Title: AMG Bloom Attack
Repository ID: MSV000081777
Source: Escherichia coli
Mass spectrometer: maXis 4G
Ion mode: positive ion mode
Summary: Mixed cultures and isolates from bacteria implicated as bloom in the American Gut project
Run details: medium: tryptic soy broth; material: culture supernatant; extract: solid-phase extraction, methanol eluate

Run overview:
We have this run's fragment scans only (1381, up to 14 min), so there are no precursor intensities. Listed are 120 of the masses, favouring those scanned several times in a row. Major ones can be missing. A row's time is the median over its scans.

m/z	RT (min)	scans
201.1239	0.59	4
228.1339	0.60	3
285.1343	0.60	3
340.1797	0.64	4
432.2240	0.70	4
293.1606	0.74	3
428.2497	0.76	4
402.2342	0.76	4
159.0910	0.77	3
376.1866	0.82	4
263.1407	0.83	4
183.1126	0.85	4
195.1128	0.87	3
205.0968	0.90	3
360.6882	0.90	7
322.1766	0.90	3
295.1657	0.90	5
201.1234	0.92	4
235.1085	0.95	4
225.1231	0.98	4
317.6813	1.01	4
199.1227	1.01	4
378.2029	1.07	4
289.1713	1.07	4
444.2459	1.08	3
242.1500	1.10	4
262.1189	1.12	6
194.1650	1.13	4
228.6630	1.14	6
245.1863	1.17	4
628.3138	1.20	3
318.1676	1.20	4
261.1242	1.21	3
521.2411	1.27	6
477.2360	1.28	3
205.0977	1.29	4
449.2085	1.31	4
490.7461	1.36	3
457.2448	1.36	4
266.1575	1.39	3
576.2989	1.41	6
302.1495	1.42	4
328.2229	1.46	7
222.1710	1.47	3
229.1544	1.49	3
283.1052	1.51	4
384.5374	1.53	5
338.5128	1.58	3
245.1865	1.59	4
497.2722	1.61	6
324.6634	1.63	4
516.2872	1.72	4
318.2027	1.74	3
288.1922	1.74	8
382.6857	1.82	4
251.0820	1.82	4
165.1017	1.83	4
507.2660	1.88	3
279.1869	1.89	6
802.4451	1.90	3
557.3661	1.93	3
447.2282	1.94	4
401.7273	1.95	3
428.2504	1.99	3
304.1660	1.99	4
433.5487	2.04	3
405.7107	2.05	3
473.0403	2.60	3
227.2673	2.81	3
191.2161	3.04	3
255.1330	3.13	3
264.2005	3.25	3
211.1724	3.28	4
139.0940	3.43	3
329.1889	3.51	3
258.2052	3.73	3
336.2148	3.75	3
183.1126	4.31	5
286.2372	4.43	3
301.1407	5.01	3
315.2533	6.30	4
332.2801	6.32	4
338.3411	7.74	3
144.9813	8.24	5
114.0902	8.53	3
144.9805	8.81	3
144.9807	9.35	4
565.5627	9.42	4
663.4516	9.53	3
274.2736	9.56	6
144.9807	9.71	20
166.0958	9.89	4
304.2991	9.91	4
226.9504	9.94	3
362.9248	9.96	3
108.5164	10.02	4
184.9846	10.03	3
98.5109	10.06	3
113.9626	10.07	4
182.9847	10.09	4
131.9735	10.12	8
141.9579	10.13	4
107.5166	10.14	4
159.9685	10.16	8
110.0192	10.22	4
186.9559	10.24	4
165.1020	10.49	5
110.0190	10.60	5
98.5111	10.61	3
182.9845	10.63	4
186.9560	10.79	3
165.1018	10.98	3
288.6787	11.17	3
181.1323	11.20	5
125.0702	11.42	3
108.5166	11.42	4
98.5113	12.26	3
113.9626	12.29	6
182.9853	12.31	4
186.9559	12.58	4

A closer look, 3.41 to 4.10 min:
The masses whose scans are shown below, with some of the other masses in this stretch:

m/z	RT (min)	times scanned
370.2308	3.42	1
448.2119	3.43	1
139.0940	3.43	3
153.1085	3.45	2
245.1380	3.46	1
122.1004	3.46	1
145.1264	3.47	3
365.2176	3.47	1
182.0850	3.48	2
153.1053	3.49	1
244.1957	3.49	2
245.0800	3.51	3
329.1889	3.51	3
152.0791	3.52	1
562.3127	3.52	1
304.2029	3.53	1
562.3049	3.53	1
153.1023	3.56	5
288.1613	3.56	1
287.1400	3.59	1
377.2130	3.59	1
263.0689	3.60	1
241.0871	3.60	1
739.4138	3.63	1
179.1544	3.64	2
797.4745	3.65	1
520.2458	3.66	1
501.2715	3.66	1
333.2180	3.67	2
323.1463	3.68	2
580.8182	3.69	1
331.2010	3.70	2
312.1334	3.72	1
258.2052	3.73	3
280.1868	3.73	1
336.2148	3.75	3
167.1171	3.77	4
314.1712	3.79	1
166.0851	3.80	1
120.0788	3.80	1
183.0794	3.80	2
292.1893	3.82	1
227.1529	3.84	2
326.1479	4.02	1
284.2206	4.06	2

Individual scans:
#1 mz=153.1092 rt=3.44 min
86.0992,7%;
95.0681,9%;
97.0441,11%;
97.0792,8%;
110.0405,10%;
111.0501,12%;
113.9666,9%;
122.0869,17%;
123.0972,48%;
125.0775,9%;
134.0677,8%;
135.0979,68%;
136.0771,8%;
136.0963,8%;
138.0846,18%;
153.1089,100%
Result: Mass differences fit H2O to 135.0979, C2H4 to 125.0775, CH2O to 123.0972. Formula: undetermined. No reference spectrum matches.

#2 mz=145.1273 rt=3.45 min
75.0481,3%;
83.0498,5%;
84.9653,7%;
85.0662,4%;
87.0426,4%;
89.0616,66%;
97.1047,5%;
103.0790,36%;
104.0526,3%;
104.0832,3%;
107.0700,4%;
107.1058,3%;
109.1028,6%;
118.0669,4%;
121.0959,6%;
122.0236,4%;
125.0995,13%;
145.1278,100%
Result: Mass differences fit C3H6 to 103.0790. Formula: undetermined. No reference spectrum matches.

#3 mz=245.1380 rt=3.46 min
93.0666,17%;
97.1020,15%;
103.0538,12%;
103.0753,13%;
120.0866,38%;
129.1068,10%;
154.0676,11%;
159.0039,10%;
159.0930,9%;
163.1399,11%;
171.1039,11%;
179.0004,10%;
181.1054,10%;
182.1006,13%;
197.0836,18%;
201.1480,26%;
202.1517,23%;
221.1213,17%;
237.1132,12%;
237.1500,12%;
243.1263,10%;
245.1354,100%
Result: Mass differences fit CO2 to 201.1480. By mass alone: 97.1020 C7H13+. Formula: undetermined. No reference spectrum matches.

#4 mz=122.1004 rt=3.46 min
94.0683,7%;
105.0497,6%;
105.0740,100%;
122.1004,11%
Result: Ion formula probably C5H16NS+.
Fragment ions: 122.1004 = C5H16NS+ precursor; 105.0740 = C5H13S+ loss of NH3

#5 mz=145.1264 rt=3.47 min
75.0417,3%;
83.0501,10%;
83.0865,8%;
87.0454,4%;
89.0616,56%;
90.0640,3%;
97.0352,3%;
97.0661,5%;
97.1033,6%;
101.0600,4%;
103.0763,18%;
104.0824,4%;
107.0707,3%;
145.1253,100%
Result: Formula: undetermined. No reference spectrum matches.

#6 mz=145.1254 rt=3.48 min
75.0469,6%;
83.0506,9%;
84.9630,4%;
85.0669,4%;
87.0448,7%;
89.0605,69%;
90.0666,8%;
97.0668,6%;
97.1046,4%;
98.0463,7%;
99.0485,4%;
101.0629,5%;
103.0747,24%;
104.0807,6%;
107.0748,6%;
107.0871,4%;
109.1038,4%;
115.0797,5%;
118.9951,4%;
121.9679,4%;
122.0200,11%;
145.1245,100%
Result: Formula: undetermined. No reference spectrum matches.

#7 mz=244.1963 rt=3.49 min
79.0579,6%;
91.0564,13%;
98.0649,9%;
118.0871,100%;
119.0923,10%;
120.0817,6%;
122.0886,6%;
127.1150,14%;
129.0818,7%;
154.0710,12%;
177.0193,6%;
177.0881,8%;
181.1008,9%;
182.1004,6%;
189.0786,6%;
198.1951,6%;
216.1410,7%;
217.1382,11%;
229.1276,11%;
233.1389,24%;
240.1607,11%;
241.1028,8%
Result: Formula: undetermined. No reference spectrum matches.

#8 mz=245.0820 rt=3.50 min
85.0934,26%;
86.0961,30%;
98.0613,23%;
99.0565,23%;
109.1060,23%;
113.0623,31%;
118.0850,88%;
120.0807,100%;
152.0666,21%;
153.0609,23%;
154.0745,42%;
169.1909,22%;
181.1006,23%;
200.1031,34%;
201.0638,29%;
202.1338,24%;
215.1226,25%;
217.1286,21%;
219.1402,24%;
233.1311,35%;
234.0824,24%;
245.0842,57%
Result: By mass alone: 99.0565 C4H7N2O+, 98.0613 C5H8NO+, 86.0961 C5H12N+. Possible markers: 86.0961 (leucine or isoleucine immonium). Formula: undetermined. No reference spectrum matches.

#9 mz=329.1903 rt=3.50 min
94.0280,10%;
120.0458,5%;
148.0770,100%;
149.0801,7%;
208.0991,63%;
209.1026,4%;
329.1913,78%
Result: Ranked ion formulas (unconfirmed): C16H29N2O3S+ 0.10. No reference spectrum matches.

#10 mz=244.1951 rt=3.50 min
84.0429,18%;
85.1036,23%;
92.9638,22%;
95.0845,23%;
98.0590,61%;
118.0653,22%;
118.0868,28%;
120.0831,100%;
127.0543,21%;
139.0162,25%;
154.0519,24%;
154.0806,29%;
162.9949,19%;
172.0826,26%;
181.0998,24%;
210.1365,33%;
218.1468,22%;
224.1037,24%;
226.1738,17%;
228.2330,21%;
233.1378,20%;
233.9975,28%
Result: Formula: undetermined. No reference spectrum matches.

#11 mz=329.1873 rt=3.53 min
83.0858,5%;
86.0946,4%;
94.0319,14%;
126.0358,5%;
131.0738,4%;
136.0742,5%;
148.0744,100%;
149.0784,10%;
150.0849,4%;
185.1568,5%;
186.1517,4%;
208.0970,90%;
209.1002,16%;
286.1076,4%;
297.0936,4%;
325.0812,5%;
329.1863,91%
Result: Ion formula probably C19H25N2O3+.
Fragment ions: 329.1863 = C19H25N2O3+ precursor; 208.0970 = C11H14NO3+ loss of C8H11N; 148.0744 = C9H10NO+ loss of C10H15NO2; 136.0742 = C8H10NO+ loss of C11H15NO2; 86.0946 = C5H12N+; 83.0858 = C6H11+

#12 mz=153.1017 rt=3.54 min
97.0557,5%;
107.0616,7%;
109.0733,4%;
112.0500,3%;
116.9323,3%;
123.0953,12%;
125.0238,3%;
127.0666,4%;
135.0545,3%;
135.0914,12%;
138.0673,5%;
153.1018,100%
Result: Likely formula C8H12N2O ([M+H]+, ion C8H13N2O+).

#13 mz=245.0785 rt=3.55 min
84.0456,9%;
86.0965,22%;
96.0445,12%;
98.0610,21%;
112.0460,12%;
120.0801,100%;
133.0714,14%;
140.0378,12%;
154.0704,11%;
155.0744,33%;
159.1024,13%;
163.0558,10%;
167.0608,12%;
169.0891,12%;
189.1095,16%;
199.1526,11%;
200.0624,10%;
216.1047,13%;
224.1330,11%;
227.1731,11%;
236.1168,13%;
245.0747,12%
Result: By mass alone: 98.0610 C5H8NO+, 86.0965 C5H12N+, 84.0456 C4H6NO+. Possible markers: 86.0965 (leucine or isoleucine immonium). Formula: undetermined. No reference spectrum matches.

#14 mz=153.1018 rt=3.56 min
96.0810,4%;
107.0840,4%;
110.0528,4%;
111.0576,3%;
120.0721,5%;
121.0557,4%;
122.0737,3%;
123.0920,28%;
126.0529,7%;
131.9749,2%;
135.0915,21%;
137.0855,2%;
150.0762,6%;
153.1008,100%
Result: Likely formula C8H12N2O ([M+H]+, ion C8H13N2O+).
Fragment ions: 153.1008 = C8H13N2O+ precursor; 135.0915 = C8H11N2+ loss of H2O; 123.0920 = C7H11N2+ loss of CH2O; 96.0810 = C6H10N+ loss of C2H3NO

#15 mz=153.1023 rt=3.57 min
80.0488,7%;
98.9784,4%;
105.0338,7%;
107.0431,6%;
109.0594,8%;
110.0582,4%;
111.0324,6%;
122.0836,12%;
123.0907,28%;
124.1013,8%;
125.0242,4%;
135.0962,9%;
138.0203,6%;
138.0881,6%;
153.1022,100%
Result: Ion formula probably C8H13N2O+.

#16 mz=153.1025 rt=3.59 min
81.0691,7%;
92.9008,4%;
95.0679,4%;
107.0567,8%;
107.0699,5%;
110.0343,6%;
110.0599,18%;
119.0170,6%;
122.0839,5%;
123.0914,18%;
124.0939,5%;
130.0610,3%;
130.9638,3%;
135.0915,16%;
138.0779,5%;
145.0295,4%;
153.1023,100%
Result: Likely formula C8H12N2O ([M+H]+, ion C8H13N2O+).
Possible structures for C8H12N2O [M+H]+ (probability): 0.04 Cc1cnc(CCO)c(C)n1 (in silico); 0.04 CCc1cncc(CCO)n1 (in silico); 0.03 CCc1cnc(CCO)cn1 (in silico); 0.89 not listed
Fragment ions: 153.1023 = C8H13N2O+ precursor; 135.0915 = C8H11N2+ loss of H2O; 123.0914 = C7H11N2+ loss of CH2O; 110.0599 = C6H8NO+ loss of C2H5N; 81.0691 = C6H9+ loss of C2H4N2O

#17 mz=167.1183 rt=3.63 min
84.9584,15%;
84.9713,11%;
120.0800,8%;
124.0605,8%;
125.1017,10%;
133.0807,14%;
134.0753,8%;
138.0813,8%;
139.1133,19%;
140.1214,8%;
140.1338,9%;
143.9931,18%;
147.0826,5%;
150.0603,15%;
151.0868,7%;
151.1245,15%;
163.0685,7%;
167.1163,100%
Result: Ion formula C9H15N2O+; adduct and structure open. This scan alone may not settle the call.

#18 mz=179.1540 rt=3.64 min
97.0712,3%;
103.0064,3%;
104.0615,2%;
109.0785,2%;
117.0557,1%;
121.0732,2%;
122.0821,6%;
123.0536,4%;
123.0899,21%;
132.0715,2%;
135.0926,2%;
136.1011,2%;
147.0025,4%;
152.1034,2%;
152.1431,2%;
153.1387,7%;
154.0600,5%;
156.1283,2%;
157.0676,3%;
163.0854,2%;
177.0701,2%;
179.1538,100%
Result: Likely formula C11H18N2 ([M+H]+, ion C11H19N2+).
Possible structures for C11H18N2 [M+H]+ (probability): 0.34 Cc1cnc(C)c(CCC(C)C)n1; 0.08 2,3-dimethyl-5-(2-methylbutyl)pyrazine, CCC(C)Cc1cnc(C)c(C)n1; 0.06 3,5-dimethyl-2-(3-methylbutyl)pyrazine, Cc1cnc(CCC(C)C)c(C)n1; 0.04 2,5-Dimethyl-3-(2-methylbutyl)pyrazine, CCC(C)Cc1nc(C)cnc1C; 0.03 3,5-dimethyl-2-pentylpyrazine, CCCCCc1ncc(C)nc1C; 0.45 not listed
Fragment ions: 179.1538 = C11H19N2+ precursor; 153.1387 = C9H17N2+ loss of C2H2; 152.1431 = C10H18N+ loss of HCN; 135.0926 = C8H11N2+ loss of C3H8; 123.0899 = C7H11N2+ loss of C4H8

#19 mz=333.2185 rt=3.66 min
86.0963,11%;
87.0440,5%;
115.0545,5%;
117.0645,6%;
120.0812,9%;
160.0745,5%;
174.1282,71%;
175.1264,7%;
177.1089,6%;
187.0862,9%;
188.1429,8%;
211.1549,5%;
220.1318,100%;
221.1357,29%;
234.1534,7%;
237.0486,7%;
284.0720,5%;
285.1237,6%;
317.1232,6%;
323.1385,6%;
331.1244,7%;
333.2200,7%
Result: Likely formula C19H28N2O3 ([M+H]+, ion C19H29N2O3+). This scan alone may not settle the call.
Fragment ions: 333.2200 = C19H29N2O3+ precursor; 220.1318 = C13H18NO2+ loss of C6H11NO; 188.1429 = C13H18N+ loss of C6H11NO3; 187.0862 = C11H11N2O+ loss of C8H18O2; 174.1282 = C12H16N+ loss of C7H13NO3; 160.0745 = C10H10NO+ loss of C9H19NO2; 120.0812 = C8H10N+; 117.0645 = C4H9N2O2+; 115.0545 = C9H7+; 87.0440 = C4H7O2+; 86.0963 = C5H12N+

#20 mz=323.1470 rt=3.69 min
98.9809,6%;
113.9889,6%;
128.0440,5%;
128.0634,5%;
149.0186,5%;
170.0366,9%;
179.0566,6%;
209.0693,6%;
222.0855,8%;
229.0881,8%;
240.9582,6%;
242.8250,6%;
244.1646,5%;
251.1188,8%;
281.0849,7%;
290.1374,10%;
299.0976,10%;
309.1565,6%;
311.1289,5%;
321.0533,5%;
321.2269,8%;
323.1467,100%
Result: Ion formula probably C15H24NaO6+. This ion alone may not settle the call.

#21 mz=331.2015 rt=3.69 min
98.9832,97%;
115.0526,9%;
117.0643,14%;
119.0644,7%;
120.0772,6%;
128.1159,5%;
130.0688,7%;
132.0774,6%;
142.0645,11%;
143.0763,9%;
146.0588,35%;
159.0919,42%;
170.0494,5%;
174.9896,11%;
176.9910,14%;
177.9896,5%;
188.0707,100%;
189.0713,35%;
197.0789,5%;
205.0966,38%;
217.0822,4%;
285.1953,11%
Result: Likely formula C19H26N2O3 ([M+H]+, ion C19H27N2O3+). Class: Carboxylic acids and derivatives.
Fragment ions: 285.1953 = C18H25N2O+ loss of CH2O2; 205.0966 = C11H13N2O2+ loss of C8H14O; 188.0707 = C11H10NO2+ loss of C8H17NO; 159.0919 = C10H11N2+ loss of C9H16O3; 146.0588 = C9H8NO+ loss of C10H19NO2; 142.0645 = C10H8N+ loss of C9H19NO3; 117.0643 = C4H9N2O2+; 115.0526 = C9H7+

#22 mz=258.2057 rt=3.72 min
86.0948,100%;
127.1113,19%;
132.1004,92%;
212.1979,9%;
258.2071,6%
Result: Likely formula C14H27NO3 ([M+H]+, ion C14H28NO3+). Class: Carboxylic acids and derivatives.
Possible structures for C14H27NO3 [M+H]+ (probability): 0.14 Leu-C8:0, CCCCCCCC(=O)NC(CC(C)C)C(=O)O; 0.06 3-methyl-2-(octanoylamino)pentanoic acid, CCCCCCCC(=O)NC(C(=O)O)C(C)CC (in silico); 0.80 not listed
Fragment ions: 258.2071 = C14H28NO3+ precursor; 132.1004 = C6H14NO2+ loss of C8H14O; 127.1113 = C8H15O+ loss of C6H13NO2; 86.0948 = C5H12N+ loss of C9H16O3

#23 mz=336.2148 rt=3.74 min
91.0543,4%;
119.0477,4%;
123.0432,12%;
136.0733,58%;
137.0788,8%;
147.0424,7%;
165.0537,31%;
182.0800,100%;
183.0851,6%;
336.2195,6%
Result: Putatively C10:0 N-Acyl Tyrosine (C19H29NO4, [M+H]+): CCCCCCCCCC(=O)NC(Cc1ccc(O)cc1)C(=O)O.
Fragment ions: 336.2195 = C19H30NO4+ precursor; 182.0800 = C9H12NO3+ (*NC(Cc1ccc(O)cc1)C(=O)O); 165.0537 = C9H9O3+ (*C(Cc1ccc(O)cc1)C(=O)O); 147.0424 = C9H7O2+ loss of C10H23NO2; 123.0432 = C7H7O2+; 119.0477 = C8H7O+; 91.0543 = C7H7+ benzyl/tropylium

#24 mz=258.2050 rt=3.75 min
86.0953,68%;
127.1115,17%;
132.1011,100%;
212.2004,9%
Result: Likely formula C14H27NO3 ([M+H]+, ion C14H28NO3+).
Possible structures for C14H27NO3 [M+H]+ (probability): 0.14 Leu-C8:0, CCCCCCCC(=O)NC(CC(C)C)C(=O)O; 0.06 3-methyl-2-(octanoylamino)pentanoic acid, CCCCCCCC(=O)NC(C(=O)O)C(C)CC (in silico); 0.80 not listed
Fragment ions: 212.2004 = C13H26NO+ loss of CH2O2; 132.1011 = C6H14NO2+ loss of C8H14O; 127.1115 = C8H15O+ loss of C6H13NO2; 86.0953 = C5H12N+ loss of C9H16O3

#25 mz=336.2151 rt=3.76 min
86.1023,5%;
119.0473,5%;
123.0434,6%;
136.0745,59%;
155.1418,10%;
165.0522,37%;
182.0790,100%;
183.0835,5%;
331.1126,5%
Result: Likely C10:0 N-Acyl Tyrosine, CCCCCCCCCC(=O)NC(Cc1ccc(O)cc1)C(=O)O (C19H29NO4, [M+H]+). Class: Carboxylic acids and derivatives.
Possible structures for C19H29NO4 [M+H]+ (probability): 0.75 C10:0 N-Acyl Tyrosine, CCCCCCCCCC(=O)NC(Cc1ccc(O)cc1)C(=O)O; 0.25 not listed
Fragment ions: 182.0790 = C9H12NO3+ (*NC(Cc1ccc(O)cc1)C(=O)O); 155.1418 = C10H19O+ (*C(=O)CCCCCCCCC); 136.0745 = C8H10NO+ tyrosine immonium; 123.0434 = C7H7O2+; 119.0473 = C8H7O+

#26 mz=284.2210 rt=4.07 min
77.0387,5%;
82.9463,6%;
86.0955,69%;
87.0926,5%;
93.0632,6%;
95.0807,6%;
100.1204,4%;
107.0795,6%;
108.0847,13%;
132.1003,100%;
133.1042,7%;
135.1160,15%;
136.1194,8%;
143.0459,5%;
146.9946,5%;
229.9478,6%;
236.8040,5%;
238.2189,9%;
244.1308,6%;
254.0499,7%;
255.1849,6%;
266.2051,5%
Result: Likely formula C16H29NO3 ([M+H]+, ion C16H30NO3+).
Fragment ions: 135.1160 = C10H15+ loss of C6H15NO3; 132.1003 = C6H14NO2+ loss of C10H16O; 86.0955 = C5H12N+ loss of C11H18O3; 77.0387 = C6H5+

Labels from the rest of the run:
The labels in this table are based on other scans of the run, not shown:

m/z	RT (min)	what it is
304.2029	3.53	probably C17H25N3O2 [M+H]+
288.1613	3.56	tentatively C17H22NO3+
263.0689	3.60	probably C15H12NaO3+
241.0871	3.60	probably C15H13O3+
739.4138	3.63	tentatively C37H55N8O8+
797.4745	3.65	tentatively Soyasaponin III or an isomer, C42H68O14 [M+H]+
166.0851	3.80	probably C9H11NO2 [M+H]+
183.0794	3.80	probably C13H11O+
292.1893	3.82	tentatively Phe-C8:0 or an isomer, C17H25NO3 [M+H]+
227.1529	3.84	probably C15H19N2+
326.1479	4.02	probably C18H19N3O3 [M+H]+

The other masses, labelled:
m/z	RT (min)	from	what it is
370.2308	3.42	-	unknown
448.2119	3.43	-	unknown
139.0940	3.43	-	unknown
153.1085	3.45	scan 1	unknown
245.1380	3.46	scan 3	unknown
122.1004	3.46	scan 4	tentatively C5H16NS+
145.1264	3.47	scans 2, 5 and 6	unknown
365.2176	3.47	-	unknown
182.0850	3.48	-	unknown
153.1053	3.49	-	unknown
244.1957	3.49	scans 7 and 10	unknown
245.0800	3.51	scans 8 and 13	unknown
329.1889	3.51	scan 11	tentatively C19H25N2O3+
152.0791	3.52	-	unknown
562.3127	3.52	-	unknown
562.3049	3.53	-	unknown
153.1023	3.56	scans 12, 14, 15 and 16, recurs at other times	probably C8H12N2O [M+H]+ (perhaps background, or a peak's tail)
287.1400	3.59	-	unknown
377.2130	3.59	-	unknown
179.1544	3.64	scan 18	probably C11H18N2 [M+H]+
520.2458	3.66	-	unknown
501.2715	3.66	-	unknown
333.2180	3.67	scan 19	probably C19H28N2O3 [M+H]+
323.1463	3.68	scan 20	tentatively C15H24NaO6+
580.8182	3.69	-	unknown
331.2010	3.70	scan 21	probably C19H26N2O3 [M+H]+
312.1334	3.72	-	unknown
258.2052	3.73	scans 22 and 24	probably C14H27NO3 [M+H]+
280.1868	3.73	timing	probably [M+Na]+ of the molecule that gives 258.2052 (C14H27NO3)
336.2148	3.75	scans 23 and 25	putatively C10:0 N-Acyl Tyrosine, C19H29NO4 [M+H]+
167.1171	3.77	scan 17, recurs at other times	probably C9H15N2O+ (perhaps background, or a peak's tail)
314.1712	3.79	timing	probably [M+Na]+ of the molecule that gives 292.1893 (tentatively Phe-C8:0 or an isomer)
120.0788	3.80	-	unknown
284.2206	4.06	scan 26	probably C16H29NO3 [M+H]+

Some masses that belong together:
- At 3.73 min, 2 masses probably come from one molecule, C14H27NO3: 258.2052 [M+H]+ and 280.1868 [M+Na]+.
- At 3.82 min, 2 masses probably come from one molecule, tentatively Phe-C8:0 or an isomer (C17H25NO3): 292.1893 [M+H]+ and 314.1712 [M+Na]+.